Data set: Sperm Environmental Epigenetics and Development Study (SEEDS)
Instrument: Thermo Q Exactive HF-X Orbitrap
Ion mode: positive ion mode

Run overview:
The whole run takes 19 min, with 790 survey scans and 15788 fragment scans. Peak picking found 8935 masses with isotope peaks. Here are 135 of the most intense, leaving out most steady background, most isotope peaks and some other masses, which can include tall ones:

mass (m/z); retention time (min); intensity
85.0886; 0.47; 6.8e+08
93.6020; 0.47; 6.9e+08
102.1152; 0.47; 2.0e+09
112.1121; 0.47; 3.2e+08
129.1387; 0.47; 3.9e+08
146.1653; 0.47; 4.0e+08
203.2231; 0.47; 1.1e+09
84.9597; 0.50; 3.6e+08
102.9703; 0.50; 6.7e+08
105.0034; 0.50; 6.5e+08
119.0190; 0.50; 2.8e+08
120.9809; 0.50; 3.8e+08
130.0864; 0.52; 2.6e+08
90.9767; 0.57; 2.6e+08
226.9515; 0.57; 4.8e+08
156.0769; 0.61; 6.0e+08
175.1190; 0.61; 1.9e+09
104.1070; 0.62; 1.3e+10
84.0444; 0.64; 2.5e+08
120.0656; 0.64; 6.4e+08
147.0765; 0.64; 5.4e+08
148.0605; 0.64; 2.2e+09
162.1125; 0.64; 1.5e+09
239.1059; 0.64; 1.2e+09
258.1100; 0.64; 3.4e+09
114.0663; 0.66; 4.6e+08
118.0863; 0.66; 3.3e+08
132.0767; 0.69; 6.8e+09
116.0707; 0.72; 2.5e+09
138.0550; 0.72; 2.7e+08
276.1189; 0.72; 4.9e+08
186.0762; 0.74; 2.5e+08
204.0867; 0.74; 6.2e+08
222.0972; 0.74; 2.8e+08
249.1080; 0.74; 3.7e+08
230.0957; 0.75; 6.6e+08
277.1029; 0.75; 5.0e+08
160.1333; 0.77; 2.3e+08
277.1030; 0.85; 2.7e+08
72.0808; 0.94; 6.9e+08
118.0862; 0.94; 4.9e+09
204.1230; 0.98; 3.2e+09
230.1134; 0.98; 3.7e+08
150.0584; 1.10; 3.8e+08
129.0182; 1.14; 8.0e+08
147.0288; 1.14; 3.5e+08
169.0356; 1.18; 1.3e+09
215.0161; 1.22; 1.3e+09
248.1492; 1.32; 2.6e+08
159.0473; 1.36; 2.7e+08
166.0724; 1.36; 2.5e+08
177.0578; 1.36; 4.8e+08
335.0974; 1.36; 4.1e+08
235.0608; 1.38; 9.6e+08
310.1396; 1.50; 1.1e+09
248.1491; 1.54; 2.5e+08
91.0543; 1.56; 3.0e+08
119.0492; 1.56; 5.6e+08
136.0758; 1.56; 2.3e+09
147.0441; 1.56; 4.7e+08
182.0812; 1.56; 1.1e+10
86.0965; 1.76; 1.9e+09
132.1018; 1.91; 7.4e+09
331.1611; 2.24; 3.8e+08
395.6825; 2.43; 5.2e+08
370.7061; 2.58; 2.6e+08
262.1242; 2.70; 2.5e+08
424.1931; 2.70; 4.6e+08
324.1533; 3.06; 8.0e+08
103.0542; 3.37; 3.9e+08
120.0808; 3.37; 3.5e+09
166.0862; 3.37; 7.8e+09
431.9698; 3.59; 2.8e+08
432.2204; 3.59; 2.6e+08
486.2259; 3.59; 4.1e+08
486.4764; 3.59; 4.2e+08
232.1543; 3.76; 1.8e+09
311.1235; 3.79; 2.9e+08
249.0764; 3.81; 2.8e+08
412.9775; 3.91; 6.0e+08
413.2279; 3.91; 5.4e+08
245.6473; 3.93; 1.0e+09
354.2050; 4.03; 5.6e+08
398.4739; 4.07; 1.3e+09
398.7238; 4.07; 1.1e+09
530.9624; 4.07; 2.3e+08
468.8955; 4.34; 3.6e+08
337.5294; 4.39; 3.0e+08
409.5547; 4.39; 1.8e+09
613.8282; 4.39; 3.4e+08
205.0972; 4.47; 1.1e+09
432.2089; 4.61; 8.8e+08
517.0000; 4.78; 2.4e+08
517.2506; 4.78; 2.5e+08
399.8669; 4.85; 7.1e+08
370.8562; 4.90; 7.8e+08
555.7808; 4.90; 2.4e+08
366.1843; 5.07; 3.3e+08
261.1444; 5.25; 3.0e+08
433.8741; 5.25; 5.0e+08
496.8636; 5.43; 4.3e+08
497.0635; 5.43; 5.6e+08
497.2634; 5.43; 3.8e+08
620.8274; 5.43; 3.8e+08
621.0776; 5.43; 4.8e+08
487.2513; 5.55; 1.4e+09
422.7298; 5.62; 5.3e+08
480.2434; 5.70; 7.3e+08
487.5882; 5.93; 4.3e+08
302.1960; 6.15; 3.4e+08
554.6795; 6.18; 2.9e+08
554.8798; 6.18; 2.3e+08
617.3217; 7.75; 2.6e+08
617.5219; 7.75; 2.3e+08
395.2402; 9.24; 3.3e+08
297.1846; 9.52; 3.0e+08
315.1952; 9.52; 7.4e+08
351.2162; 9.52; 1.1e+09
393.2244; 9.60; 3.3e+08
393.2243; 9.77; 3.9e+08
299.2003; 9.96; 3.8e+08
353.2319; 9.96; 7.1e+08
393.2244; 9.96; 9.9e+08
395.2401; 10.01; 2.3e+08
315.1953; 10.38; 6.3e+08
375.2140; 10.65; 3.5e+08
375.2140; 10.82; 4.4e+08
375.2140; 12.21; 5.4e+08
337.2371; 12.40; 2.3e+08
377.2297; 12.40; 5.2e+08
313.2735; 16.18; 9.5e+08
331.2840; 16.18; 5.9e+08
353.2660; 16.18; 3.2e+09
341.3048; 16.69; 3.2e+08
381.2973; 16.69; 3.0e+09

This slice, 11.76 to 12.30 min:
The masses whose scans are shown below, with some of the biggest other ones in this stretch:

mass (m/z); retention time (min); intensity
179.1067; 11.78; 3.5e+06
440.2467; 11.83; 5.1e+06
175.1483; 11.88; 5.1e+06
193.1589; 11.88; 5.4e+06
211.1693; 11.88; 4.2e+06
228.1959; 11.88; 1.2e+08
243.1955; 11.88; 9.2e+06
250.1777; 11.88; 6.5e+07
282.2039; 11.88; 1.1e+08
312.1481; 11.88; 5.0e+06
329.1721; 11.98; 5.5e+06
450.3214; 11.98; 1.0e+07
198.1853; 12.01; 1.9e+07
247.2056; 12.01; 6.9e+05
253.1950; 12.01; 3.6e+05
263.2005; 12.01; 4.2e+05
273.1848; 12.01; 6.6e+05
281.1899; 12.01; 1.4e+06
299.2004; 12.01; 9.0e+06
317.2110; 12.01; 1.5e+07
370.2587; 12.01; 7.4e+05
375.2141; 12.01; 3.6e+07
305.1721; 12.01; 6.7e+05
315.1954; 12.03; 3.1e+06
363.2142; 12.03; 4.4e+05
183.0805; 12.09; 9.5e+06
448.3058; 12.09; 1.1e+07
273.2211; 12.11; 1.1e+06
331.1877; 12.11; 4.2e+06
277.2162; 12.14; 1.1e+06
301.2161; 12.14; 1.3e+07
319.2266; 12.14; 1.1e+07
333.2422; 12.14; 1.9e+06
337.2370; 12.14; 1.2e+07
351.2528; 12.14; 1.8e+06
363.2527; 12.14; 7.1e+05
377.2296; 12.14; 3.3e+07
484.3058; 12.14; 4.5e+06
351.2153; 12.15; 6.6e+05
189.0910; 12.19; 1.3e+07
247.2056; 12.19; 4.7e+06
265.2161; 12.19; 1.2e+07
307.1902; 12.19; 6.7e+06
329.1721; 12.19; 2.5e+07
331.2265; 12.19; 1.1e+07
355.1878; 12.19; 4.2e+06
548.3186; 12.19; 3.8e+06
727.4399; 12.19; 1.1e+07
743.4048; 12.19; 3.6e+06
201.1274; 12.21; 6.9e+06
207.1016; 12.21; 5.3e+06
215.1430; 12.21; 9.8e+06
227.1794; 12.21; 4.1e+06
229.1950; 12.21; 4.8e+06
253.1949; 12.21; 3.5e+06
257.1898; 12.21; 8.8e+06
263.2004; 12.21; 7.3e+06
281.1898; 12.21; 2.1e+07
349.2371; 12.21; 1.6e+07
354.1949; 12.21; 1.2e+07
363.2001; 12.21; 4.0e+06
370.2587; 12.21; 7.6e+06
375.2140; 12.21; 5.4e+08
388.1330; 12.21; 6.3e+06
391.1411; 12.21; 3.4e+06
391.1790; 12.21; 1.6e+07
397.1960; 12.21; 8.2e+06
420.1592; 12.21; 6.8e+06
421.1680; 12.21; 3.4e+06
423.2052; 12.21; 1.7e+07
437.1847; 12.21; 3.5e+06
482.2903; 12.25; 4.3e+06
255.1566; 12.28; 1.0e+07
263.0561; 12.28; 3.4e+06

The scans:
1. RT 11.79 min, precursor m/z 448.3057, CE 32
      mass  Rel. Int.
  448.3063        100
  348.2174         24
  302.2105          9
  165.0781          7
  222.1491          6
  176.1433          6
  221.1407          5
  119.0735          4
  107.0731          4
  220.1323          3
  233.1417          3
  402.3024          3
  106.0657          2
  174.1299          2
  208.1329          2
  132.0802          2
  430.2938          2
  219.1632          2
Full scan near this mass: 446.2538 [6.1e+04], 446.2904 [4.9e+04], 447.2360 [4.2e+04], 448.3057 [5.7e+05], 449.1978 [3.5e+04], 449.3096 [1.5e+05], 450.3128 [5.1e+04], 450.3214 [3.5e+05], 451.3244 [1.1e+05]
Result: Ion formula C26H42NO5+; adduct and structure open.
Peak assignments: 106.0657 C7H8N+ | 107.0731 C7H9N+• | 119.0735 C8H9N+• | 132.0802 C9H10N+ | 165.0781 C9H11NO2+• | 176.1433 C12H18N+ | 208.1329 C12H18NO2+ | 222.1491 C13H20NO2+ | 233.1417 C14H19NO2+• | 348.2174 C20H30NO4+ | 448.3063 C26H42NO5+ precursor

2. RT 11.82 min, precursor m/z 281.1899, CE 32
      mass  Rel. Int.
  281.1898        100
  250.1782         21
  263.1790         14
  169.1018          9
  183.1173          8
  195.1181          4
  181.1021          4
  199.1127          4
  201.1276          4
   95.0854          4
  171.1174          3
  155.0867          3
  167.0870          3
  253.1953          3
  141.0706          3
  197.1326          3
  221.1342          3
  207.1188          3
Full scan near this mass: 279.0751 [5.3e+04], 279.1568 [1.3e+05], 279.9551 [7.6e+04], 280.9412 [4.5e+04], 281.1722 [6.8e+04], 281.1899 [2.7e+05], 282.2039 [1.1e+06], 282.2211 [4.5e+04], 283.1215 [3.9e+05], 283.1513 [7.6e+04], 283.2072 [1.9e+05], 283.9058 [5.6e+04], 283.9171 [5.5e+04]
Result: Ion formula C20H25O+; adduct and structure open.
Peak assignments: 95.0854 C7H11+ | 141.0706 C11H9+ | 169.1018 C13H13+ | 171.1174 C13H15+ | 181.1021 C14H13+ | 183.1173 C14H15+ (C6H10O lost) | 197.1326 C15H17+ (C5H8O lost) | 199.1127 C14H15O+ (C6H10 lost) | 201.1276 C14H17O+ (C6H8 lost) | 253.1953 C19H25+ (CO lost) | 263.1790 C20H23+ (H2O lost) | 281.1898 C20H25O+ precursor

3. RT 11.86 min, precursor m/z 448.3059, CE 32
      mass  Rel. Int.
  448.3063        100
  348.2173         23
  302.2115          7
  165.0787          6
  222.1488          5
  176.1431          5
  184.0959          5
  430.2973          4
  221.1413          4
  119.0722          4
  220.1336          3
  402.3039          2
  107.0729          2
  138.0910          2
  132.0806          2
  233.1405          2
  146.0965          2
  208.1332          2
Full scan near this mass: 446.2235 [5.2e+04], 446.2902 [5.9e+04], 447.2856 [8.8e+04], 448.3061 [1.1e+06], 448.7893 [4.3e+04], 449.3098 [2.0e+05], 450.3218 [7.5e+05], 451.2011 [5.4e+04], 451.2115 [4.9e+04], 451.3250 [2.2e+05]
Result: Ion formula C26H42NO5+; adduct and structure open.
Peak assignments: 119.0722 C8H9N+• | 132.0806 C9H10N+ | 138.0910 C8H12NO+ | 146.0965 C10H12N+ | 165.0787 C9H11NO2+• | 176.1431 C12H18N+ | 208.1332 C12H18NO2+ | 220.1336 C13H18NO2+ | 222.1488 C13H20NO2+ | 302.2115 C19H28NO2+ | 348.2173 C20H30NO4+ | 448.3063 C26H42NO5+ precursor

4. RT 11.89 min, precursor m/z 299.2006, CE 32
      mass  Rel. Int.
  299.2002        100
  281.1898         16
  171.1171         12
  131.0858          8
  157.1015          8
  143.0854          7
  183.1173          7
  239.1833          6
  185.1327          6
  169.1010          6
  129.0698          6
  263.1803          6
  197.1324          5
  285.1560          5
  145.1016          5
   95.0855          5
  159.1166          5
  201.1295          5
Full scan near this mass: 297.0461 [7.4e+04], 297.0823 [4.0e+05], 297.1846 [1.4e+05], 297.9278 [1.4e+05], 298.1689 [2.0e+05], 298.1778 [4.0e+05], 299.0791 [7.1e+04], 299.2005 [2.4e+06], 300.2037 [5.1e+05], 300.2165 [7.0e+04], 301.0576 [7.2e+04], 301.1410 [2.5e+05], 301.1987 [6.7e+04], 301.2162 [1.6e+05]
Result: Ion formula C20H27O2+; adduct and structure open.
Peak assignments: 95.0855 C7H11+ | 129.0698 C10H9+ | 131.0858 C10H11+ | 143.0854 C11H11+ | 145.1016 C11H13+ | 157.1015 C12H13+ | 159.1166 C12H15+ | 169.1010 C13H13+ | 171.1171 C13H15+ | 183.1173 C14H15+ | 185.1327 C14H17+ | 197.1324 C15H17+ | 263.1803 C20H23+ (2 H2O lost) | 281.1898 C20H25O+ (H2O lost) | 299.2002 C20H27O2+ precursor

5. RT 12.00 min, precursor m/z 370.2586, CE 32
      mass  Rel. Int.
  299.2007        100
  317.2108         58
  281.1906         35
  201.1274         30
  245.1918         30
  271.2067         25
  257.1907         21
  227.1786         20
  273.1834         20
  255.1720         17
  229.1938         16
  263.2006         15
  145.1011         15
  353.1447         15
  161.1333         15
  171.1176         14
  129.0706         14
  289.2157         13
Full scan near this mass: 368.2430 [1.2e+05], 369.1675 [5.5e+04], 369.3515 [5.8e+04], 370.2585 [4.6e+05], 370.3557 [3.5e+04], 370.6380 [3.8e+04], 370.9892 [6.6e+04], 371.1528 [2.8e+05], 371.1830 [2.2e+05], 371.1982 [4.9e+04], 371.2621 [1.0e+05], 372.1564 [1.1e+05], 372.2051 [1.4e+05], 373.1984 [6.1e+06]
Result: [M+NH4]+ of C20H32O5; probably Prostaglandin E2, CCCCCC(O)C=CC1C(O)CC(=O)C1CC=CCCCC(=O)O or a near isomer.
Structure candidates for C20H32O5 [M+NH4]+, most likely first: Prostaglandin E2, CCCCCC(O)C=CC1C(O)CC(=O)C1CC=CCCCC(=O)O (0.47) | CCCCCC=CCC1C(=O)CC(O)C1C=CC(O)CCCC(=O)O (0.09) | something else (0.44)
Peak assignments: 129.0706 C10H9+ | 145.1011 C11H13+ | 161.1333 C12H17+ | 171.1176 C13H15+ | 201.1274 C14H17O+ | 257.1907 C18H25O+ | 263.2006 C17H27O2+ | 271.2067 C19H27O+ | 281.1906 C20H25O+ | 289.2157 C19H29O2+ | 299.2007 C20H27O2+ | 317.2108 C20H29O3+ (2 H2O + NH3 lost)

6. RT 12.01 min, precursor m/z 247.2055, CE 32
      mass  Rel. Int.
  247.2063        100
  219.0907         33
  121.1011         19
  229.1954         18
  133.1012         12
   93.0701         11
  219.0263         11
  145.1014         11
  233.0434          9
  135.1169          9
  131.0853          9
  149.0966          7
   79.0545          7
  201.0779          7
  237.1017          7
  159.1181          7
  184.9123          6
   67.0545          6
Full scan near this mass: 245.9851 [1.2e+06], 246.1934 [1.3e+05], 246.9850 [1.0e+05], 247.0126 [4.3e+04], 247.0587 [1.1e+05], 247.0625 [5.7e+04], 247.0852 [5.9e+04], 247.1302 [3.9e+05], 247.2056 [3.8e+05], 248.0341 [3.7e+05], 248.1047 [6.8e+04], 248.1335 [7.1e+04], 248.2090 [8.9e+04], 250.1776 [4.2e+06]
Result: Ion formula C17H27O+; adduct and structure open. The spectrum may be mixed.
Peak assignments: 67.0545 C5H7+ | 79.0545 C6H7+ | 93.0701 C7H9+ | 121.1011 C9H13+ | 131.0853 C10H11+ | 133.1012 C10H13+ | 135.1169 C10H15+ | 145.1014 C11H13+ | 149.0966 C10H13O+ (C7H14 lost) | 229.1954 C17H25+ (H2O lost) | 247.2063 C17H27O+ precursor

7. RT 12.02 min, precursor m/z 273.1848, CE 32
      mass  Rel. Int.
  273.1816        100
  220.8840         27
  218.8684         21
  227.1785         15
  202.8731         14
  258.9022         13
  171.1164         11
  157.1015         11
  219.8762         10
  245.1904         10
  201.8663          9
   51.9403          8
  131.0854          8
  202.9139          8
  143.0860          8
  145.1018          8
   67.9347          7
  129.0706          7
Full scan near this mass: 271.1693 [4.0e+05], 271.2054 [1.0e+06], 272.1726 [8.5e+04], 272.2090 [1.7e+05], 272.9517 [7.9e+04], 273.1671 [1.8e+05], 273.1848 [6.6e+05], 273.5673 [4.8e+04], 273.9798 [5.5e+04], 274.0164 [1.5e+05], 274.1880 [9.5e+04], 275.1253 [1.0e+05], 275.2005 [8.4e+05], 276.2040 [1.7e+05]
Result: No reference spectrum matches. No confident formula. Losses from the precursor: CO to 245.1904, CH2O2 to 227.1785. By mass alone: 171.1164 C13H15+, 157.1015 C12H13+, 145.1018 C11H13+, 143.0860 C11H11+, 131.0854 C10H11+.

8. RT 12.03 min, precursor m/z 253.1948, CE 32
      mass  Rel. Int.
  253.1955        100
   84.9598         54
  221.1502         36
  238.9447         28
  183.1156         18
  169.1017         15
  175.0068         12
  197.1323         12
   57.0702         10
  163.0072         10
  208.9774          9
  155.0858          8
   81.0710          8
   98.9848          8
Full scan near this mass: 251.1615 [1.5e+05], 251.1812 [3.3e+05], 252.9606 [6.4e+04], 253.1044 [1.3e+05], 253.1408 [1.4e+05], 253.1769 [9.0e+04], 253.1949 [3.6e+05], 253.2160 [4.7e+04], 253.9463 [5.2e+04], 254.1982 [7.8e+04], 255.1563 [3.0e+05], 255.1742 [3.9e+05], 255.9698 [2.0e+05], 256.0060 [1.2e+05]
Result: This mass peaks at the same time as that of scan 2, which has this ion among its fragments, so it may be a piece formed before the scan. From this scan alone: Ion formula C19H25+; adduct and structure open. This scan alone may not settle the call. The spectrum may be mixed.

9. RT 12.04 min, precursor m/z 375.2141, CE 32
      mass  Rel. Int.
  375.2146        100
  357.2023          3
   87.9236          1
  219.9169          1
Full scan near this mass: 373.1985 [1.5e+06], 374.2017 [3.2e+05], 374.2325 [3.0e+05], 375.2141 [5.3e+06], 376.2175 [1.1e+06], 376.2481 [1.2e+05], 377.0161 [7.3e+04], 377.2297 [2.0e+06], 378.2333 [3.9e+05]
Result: Elutes with scan 5, and together they fit one molecule, C20H32O5, as [M+NH4]+ there and [M+Na]+ here. The ion is then C20H32NaO5+.

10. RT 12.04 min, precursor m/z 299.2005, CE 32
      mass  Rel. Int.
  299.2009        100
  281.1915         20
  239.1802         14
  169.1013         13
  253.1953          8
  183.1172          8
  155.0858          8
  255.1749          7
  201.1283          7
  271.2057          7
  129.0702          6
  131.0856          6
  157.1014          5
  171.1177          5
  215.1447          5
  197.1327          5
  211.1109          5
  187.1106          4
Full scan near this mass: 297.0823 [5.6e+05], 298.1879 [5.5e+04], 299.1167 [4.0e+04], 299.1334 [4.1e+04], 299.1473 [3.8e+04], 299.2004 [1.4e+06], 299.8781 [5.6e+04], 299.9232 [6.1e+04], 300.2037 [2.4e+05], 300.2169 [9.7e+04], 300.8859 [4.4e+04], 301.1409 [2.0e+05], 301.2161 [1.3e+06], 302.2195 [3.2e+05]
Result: Ion formula C20H27O2+; adduct and structure open.
Peak assignments: 129.0702 C10H9+ | 131.0856 C10H11+ | 155.0858 C12H11+ | 157.1014 C12H13+ | 169.1013 C13H13+ | 171.1177 C13H15+ | 183.1172 C14H15+ | 197.1327 C15H17+ | 201.1283 C14H17O+ (C6H10O lost) | 239.1802 C18H23+ (C2H4O2 lost) | 253.1953 C19H25+ (CH2O2 lost) | 255.1749 C18H23O+ (C2H4O lost) | 271.2057 C19H27O+ (CO lost) | 299.2009 C20H27O2+ precursor

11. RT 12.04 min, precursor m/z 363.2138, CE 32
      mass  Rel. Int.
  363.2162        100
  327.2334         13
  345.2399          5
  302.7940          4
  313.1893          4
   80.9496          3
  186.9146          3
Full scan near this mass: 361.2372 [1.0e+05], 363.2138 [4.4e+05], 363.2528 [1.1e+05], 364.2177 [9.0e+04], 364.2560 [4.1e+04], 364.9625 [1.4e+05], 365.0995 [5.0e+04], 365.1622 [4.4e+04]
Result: Ion formula probably C19H32NaO5+. Another ion of the same compound would help confirm this.

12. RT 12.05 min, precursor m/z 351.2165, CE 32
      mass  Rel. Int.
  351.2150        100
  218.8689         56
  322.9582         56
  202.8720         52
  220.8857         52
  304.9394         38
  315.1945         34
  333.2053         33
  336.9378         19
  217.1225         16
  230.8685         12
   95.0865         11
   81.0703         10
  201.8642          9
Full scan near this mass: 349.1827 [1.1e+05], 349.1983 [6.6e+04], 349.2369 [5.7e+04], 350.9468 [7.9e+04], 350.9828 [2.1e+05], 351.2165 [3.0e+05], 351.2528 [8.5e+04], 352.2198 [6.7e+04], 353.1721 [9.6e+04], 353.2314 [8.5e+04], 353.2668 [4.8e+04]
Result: Ion formula probably C20H31O5+. Some main peaks are unassigned, so the spectrum may be mixed. The spectrum may be mixed.

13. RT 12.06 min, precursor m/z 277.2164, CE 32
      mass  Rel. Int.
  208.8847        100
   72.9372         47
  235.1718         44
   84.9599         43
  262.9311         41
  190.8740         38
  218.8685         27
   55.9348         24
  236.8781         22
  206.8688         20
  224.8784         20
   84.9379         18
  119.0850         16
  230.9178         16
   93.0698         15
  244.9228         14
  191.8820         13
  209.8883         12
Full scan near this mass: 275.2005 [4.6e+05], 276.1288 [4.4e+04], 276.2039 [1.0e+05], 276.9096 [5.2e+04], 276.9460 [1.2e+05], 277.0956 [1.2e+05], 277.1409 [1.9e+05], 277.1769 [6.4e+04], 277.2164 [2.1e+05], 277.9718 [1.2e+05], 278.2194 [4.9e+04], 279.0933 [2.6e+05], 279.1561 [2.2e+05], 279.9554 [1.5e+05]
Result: Ion formula C18H29O2+; adduct and structure open. This scan alone may not settle the call. Some main peaks are unassigned, so the spectrum may be mixed. The spectrum may be mixed.

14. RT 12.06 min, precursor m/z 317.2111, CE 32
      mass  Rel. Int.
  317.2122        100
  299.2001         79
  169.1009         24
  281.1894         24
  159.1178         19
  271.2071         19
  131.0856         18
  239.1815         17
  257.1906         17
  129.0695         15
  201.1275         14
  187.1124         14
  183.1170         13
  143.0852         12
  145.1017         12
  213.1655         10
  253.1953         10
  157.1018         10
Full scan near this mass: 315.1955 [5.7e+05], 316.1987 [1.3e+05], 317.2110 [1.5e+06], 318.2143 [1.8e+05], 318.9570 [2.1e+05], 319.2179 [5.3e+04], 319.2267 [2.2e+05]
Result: Ion formula C20H29O3+; adduct and structure open.
Peak assignments: 129.0695 C10H9+ | 131.0856 C10H11+ | 143.0852 C11H11+ | 145.1017 C11H13+ | 157.1018 C12H13+ | 159.1178 C12H15+ | 169.1009 C13H13+ | 183.1170 C14H15+ | 187.1124 C13H15O+ | 201.1275 C14H17O+ | 253.1953 C19H25+ (CH2O2 + H2O lost) | 257.1906 C18H25O+ (C2H4O2 lost) | 281.1894 C20H25O+ (2 H2O lost) | 299.2001 C20H27O2+ (H2O lost) | 317.2122 C20H29O3+ precursor

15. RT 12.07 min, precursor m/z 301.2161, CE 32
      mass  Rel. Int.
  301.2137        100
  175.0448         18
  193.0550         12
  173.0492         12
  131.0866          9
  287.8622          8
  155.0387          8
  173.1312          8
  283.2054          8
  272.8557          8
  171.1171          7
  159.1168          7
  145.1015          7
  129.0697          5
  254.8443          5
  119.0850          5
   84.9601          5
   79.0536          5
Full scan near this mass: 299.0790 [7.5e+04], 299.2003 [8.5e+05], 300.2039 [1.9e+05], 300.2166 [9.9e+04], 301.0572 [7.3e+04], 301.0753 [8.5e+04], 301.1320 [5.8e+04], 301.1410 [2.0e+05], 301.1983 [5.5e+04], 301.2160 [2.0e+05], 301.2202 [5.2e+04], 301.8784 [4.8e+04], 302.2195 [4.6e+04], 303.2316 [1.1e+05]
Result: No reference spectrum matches. No confident formula. Losses from the precursor: H2O to 283.2054. By mass alone: 171.1171 C13H15+, 159.1168 C12H15+, 145.1015 C11H13+, 129.0697 C10H9+. The spectrum may be mixed.

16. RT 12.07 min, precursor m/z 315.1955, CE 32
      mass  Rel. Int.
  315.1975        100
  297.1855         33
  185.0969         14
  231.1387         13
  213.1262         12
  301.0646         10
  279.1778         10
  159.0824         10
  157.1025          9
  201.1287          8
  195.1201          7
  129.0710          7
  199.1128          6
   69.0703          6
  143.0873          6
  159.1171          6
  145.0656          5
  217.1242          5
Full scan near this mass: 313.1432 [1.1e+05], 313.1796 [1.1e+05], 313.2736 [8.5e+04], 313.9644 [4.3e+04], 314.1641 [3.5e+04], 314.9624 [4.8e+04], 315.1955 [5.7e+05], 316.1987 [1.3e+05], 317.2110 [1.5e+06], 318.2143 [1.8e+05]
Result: Ion formula C20H27O3+; adduct and structure open. This scan alone may not settle the call.
Peak assignments: 69.0703 C5H9+ | 129.0710 C10H9+ | 145.0656 C10H9O+ | 159.1171 C12H15+ | 185.0969 C13H13O+ | 199.1128 C14H15O+ | 231.1387 C15H19O2+ (C5H8O lost) | 297.1855 C20H25O2+ (H2O lost) | 315.1975 C20H27O3+ precursor

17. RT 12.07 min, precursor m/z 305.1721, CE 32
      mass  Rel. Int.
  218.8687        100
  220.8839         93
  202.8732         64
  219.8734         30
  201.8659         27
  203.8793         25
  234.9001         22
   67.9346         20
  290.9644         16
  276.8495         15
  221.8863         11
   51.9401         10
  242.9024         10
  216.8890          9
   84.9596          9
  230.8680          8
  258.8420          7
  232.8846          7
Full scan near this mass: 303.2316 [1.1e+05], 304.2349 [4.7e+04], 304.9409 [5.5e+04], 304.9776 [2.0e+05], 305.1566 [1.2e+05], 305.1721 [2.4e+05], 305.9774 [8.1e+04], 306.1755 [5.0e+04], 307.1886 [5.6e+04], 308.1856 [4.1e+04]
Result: Ion formula probably C16H26NaO4+. Another ion of the same compound would help confirm this. Some main peaks are unassigned, so the spectrum may be mixed. The spectrum may be mixed.

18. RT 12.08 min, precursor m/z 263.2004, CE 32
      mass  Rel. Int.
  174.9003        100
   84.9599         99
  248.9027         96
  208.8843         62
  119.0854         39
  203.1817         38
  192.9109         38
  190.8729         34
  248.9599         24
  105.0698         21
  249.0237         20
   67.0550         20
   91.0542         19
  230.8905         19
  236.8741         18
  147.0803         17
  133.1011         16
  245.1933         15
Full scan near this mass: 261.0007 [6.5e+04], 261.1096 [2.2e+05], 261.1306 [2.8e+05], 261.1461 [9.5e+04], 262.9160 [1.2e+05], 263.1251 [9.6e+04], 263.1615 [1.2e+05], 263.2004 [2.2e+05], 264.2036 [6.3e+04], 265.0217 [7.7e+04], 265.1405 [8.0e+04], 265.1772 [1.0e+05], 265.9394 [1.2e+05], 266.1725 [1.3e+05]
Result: Ion formula C17H27O2+; adduct and structure open. This scan alone may not settle the call. Some main peaks are unassigned, so the spectrum may be mixed. The spectrum may be mixed.

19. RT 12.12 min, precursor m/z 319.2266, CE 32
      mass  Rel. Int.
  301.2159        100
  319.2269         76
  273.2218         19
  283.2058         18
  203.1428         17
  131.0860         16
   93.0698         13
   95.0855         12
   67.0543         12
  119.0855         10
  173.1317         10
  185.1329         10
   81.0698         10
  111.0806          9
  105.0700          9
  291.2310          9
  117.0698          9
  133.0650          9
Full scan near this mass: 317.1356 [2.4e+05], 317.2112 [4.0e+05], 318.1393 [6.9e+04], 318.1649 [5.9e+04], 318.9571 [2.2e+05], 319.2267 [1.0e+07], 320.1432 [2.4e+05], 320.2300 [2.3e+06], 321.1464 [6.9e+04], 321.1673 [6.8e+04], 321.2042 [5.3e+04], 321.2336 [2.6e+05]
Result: Ion formula C20H31O3+; adduct and structure open.
Peak assignments: 67.0543 C5H7+ | 81.0698 C6H9+ | 93.0698 C7H9+ | 95.0855 C7H11+ | 105.0700 C8H9+ | 111.0806 C7H11O+ | 117.0698 C9H9+ | 119.0855 C9H11+ | 131.0860 C10H11+ | 133.0650 C9H9O+ | 173.1317 C13H17+ | 185.1329 C14H17+ | 203.1428 C14H19O+ | 273.2218 C19H29O+ (CH2O2 lost) | 283.2058 C20H27O+ (2 H2O lost) | 301.2159 C20H29O2+ (H2O lost) | 319.2269 C20H31O3+ precursor

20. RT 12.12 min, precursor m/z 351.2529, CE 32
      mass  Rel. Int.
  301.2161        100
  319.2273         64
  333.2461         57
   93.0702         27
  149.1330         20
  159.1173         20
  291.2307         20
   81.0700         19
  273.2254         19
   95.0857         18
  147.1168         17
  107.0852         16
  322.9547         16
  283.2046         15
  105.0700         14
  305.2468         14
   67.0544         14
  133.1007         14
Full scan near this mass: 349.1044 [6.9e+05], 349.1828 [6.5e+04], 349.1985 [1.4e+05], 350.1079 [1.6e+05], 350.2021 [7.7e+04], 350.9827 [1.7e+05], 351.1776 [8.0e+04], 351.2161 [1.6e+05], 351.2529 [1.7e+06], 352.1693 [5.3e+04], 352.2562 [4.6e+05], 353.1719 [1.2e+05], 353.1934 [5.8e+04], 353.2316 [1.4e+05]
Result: Ion formula C21H35O4+; adduct and structure open.
Peak assignments: 67.0544 C5H7+ | 81.0700 C6H9+ | 93.0702 C7H9+ | 95.0857 C7H11+ | 105.0700 C8H9+ | 107.0852 C8H11+ | 133.1007 C10H13+ | 147.1168 C11H15+ | 149.1330 C11H17+ | 159.1173 C12H15+ | 301.2161 C20H29O2+ | 305.2468 C20H33O2+ (CH2O2 lost) | 319.2273 C20H31O3+ (CH4O lost)

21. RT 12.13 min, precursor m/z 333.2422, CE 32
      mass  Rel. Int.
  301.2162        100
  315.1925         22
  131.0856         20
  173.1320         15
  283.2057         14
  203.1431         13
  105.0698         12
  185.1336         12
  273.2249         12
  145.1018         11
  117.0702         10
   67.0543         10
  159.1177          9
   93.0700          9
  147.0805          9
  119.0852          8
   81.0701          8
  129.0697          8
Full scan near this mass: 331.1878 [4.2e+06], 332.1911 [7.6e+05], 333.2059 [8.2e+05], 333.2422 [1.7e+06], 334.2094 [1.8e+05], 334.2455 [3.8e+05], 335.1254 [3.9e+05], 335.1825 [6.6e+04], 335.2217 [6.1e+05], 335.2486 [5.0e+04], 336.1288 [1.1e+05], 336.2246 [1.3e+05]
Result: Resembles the [M+H-H2O]+ spectrum of Prostaglandin A1 (CCCCCC(O)C=CC1C=CC(=O)C1CCCCCCC(=O)O, m/z 319.2268); the precursor differs by +CH2. Ion formula C21H33O3+. Reads as one more CH2 (methylated form or homolog). The formula is firmer than the structure.
Peak assignments: 67.0543 C5H7+ | 81.0701 C6H9+ | 93.0700 C7H9+ | 105.0698 C8H9+ | 117.0702 C9H9+ | 119.0852 C9H11+ | 129.0697 C10H9+ | 131.0856 C10H11+ | 145.1018 C11H13+ | 147.0805 C10H11O+ | 159.1177 C12H15+ | 173.1320 C13H17+ | 185.1336 C14H17+ | 203.1431 C14H19O+ | 283.2057 C20H27O+ | 301.2162 C20H29O2+ (CH4O lost)

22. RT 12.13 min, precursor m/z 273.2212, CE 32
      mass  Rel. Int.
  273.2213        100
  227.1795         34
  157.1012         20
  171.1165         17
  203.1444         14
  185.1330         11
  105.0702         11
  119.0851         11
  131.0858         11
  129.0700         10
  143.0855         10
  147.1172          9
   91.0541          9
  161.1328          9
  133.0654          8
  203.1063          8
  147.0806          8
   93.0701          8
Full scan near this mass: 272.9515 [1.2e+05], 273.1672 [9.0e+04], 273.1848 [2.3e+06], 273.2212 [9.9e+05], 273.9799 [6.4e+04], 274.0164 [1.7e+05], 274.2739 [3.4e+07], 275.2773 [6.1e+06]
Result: Ion formula C19H29O+; adduct and structure open.
Peak assignments: 91.0541 C7H7+ | 93.0701 C7H9+ | 105.0702 C8H9+ | 119.0851 C9H11+ | 129.0700 C10H9+ | 131.0858 C10H11+ | 133.0654 C9H9O+ | 143.0855 C11H11+ | 147.0806 C10H11O+ | 147.1172 C11H15+ | 157.1012 C12H13+ | 161.1328 C12H17+ | 171.1165 C13H15+ | 185.1330 C14H17+ (C5H12O lost) | 227.1795 C17H23+ (C2H6O lost) | 273.2213 C19H29O+ precursor

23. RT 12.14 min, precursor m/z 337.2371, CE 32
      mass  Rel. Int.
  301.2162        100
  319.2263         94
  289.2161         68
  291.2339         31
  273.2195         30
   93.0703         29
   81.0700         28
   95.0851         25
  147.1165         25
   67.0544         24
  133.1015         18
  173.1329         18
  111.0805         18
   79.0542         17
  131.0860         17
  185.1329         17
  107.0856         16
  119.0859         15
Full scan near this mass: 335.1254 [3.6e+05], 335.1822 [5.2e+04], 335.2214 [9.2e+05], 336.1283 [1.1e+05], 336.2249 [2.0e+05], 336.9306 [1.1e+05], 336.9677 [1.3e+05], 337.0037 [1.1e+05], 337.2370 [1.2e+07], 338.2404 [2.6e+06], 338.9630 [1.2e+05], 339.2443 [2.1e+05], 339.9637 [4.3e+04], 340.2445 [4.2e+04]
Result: Ion formula C20H33O4+; adduct and structure open.
Peak assignments: 67.0544 C5H7+ | 79.0542 C6H7+ | 81.0700 C6H9+ | 93.0703 C7H9+ | 95.0851 C7H11+ | 107.0856 C8H11+ | 111.0805 C7H11O+ | 119.0859 C9H11+ | 131.0860 C10H11+ | 133.1015 C10H13+ | 147.1165 C11H15+ | 173.1329 C13H17+ | 185.1329 C14H17+ | 289.2161 C19H29O2+ (CH4O2 lost) | 301.2162 C20H29O2+ (2 H2O lost) | 319.2263 C20H31O3+ (H2O lost)

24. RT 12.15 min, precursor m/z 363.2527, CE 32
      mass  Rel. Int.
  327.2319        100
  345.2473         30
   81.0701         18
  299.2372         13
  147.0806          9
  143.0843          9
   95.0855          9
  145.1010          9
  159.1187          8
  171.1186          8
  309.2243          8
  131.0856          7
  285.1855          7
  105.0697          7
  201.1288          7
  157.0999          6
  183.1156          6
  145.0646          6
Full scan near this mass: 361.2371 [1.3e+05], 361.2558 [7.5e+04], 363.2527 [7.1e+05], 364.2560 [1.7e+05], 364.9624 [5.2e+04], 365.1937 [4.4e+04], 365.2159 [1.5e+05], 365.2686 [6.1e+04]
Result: Ion formula C22H35O4+; adduct and structure open.
Peak assignments: 81.0701 C6H9+ | 95.0855 C7H11+ | 105.0697 C8H9+ | 131.0856 C10H11+ | 145.0646 C10H9O+ | 145.1010 C11H13+ | 147.0806 C10H11O+ | 285.1855 C19H25O2+ | 299.2372 C21H31O+ (CH2O2 + H2O lost) | 327.2319 C22H31O2+ (2 H2O lost)

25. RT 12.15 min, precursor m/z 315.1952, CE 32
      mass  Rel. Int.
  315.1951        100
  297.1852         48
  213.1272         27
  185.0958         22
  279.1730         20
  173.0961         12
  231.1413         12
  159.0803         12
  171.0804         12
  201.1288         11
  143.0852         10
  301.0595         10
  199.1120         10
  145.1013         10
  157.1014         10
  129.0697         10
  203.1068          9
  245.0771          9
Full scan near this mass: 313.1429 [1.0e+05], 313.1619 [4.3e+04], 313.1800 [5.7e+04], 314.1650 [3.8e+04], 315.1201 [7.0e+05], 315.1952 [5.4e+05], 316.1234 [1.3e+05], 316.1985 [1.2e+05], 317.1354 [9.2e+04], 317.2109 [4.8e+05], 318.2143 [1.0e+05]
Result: Ion formula C20H27O3+; adduct and structure open. May be an in-source fragment.
Peak assignments: 129.0697 C10H9+ | 143.0852 C11H11+ | 145.1013 C11H13+ | 157.1014 C12H13+ | 159.0803 C11H11O+ | 171.0804 C12H11O+ | 173.0961 C12H13O+ | 185.0958 C13H13O+ | 199.1120 C14H15O+ | 203.1068 C13H15O2+ | 213.1272 C15H17O+ | 297.1852 C20H25O2+ (H2O lost) | 315.1951 C20H27O3+ precursor

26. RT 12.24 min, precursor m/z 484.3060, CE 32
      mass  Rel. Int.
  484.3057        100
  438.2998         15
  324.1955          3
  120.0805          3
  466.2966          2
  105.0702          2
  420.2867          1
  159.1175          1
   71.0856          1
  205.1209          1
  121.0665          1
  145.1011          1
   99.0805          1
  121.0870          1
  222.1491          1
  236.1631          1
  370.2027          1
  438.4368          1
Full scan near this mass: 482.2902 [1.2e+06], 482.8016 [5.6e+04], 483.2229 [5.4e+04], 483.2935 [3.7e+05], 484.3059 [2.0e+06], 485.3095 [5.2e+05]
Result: Ion formula C29H42NO5+; adduct and structure open.
Peak assignments: 71.0856 C5H11+ | 99.0805 C6H11O+ | 105.0702 C8H9+ | 120.0805 C8H10N+ | 121.0870 C5H13O3+ | 145.1011 C11H13+ | 159.1175 C12H15+ | 222.1491 C13H20NO2+ | 324.1955 C21H26NO2+ | 370.2027 C22H28NO4+ | 438.2998 C28H40NO3+ (CH2O2 lost) | 466.2966 C29H40NO4+ (H2O lost) | 484.3057 C29H42NO5+ precursor

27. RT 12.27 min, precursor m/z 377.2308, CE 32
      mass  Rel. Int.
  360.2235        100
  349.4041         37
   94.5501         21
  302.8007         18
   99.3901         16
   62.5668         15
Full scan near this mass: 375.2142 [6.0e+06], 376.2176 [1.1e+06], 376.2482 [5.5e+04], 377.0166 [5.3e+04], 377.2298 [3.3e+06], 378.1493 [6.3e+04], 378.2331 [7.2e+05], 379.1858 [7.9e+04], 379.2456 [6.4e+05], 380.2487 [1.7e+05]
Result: Ion formula C20H34NaO5+; adduct and structure open. This scan alone may not settle the call. Some main peaks are unassigned, so the spectrum may be mixed.

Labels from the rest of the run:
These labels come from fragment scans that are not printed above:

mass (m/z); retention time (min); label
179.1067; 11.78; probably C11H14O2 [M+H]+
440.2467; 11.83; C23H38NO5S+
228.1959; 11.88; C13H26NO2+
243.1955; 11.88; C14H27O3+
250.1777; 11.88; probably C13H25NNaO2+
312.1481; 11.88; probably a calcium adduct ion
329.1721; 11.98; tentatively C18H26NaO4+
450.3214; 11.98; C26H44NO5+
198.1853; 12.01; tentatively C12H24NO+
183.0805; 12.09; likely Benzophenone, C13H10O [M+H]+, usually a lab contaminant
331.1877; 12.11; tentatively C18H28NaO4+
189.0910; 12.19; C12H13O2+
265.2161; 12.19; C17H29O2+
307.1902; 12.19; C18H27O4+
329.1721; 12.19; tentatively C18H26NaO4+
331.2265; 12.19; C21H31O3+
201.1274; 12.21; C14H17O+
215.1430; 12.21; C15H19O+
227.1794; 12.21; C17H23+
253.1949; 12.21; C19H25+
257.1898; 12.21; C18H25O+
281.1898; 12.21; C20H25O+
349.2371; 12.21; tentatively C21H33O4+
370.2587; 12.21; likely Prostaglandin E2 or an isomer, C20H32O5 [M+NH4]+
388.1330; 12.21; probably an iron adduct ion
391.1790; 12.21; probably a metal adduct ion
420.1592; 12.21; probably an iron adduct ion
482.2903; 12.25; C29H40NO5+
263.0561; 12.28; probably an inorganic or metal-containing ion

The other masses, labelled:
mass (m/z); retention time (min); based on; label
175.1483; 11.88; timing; probably [M+H-2H2O]+ of the molecule that gives 228.1959 (C13H22O2)
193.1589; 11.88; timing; probably [M+H-H2O]+ of the molecule that gives 228.1959 (C13H22O2)
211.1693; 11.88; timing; probably [M+H]+ of the molecule that gives 228.1959 (C13H22O2)
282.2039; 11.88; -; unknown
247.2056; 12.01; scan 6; C17H27O+ (the spectrum may be mixed)
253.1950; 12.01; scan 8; probably C19H25+ (the spectrum may be mixed)
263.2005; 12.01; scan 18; probably C17H27O2+ (the spectrum may be mixed)
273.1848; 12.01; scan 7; unknown
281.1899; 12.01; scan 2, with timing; C20H25O+, probably an in-source fragment of the molecule that gives 370.2587 (likely Prostaglandin E2 or an isomer)
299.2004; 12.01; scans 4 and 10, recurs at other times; C20H27O2+ (perhaps background, or a peak's tail)
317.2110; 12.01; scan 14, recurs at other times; C20H29O3+ (perhaps background, or a peak's tail)
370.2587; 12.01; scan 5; likely Prostaglandin E2 or an isomer, C20H32O5 [M+NH4]+
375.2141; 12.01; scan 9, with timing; probably [M+Na]+ of the molecule that gives 370.2587 (likely Prostaglandin E2 or an isomer)
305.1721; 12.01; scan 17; tentatively C16H26NaO4+ (the spectrum may be mixed)
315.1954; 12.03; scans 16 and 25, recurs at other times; probably C20H27O3+ (perhaps background, or a peak's tail)
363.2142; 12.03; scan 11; tentatively C19H32NaO5+
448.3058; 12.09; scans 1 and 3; C26H42NO5+
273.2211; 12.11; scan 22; C19H29O+
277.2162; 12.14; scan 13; probably C18H29O2+ (the spectrum may be mixed)
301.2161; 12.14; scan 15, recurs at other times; unknown (perhaps background, or a peak's tail)
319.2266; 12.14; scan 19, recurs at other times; C20H31O3+ (perhaps background, or a peak's tail)
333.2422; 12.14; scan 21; C21H33O3+
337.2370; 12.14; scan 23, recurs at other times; C20H33O4+ (perhaps background, or a peak's tail)
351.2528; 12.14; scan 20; C21H35O4+
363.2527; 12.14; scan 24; C22H35O4+
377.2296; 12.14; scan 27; probably C20H34NaO5+ (the spectrum may be mixed)
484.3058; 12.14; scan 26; C29H42NO5+
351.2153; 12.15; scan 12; tentatively C20H31O5+ (the spectrum may be mixed)
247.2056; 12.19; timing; probably [M+H-H2O]+ of the molecule that gives 265.2161 (C17H28O2)
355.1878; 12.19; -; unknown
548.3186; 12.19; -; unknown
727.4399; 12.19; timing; probably [2M+Na]+ of the molecule that gives 370.2587 (likely Prostaglandin E2 or an isomer)
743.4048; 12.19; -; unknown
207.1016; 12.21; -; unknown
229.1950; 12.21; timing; probably [M+H-2H2O]+ of the molecule that gives 265.2161 (C17H28O2)
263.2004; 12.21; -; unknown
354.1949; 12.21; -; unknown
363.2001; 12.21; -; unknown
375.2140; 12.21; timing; probably [M+Na]+ of the molecule that gives 370.2587 (likely Prostaglandin E2 or an isomer)
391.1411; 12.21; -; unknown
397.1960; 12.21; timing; probably [M+2Na-H]+ of the molecule that gives 370.2587 (likely Prostaglandin E2 or an isomer)
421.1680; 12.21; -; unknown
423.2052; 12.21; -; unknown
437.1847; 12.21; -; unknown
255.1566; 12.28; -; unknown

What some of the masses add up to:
- At 11.88 min, 4 masses probably come from one molecule, C13H22O2: 228.1959 [M+NH4]+, 211.1693 [M+H]+, 193.1589 [M+H-H2O]+ and 175.1483 [M+H-2H2O]+.
- At 12.01 min, 3 masses probably come from one molecule, likely Prostaglandin E2 or an isomer (C20H32O5): 370.2587 [M+NH4]+, 375.2141 [M+Na]+ and 281.1899 fragment.
- At 12.19 min, 3 masses probably come from one molecule, C17H28O2: 265.2161 [M+H]+, 247.2056 [M+H-H2O]+ and 229.1950 [M+H-2H2O]+.
- At 12.21 min, 4 masses probably come from one molecule, likely Prostaglandin E2 or an isomer (C20H32O5): 370.2587 [M+NH4]+, 375.2140 [M+Na]+, 397.1960 [M+2Na-H]+ and 727.4399 [2M+Na]+.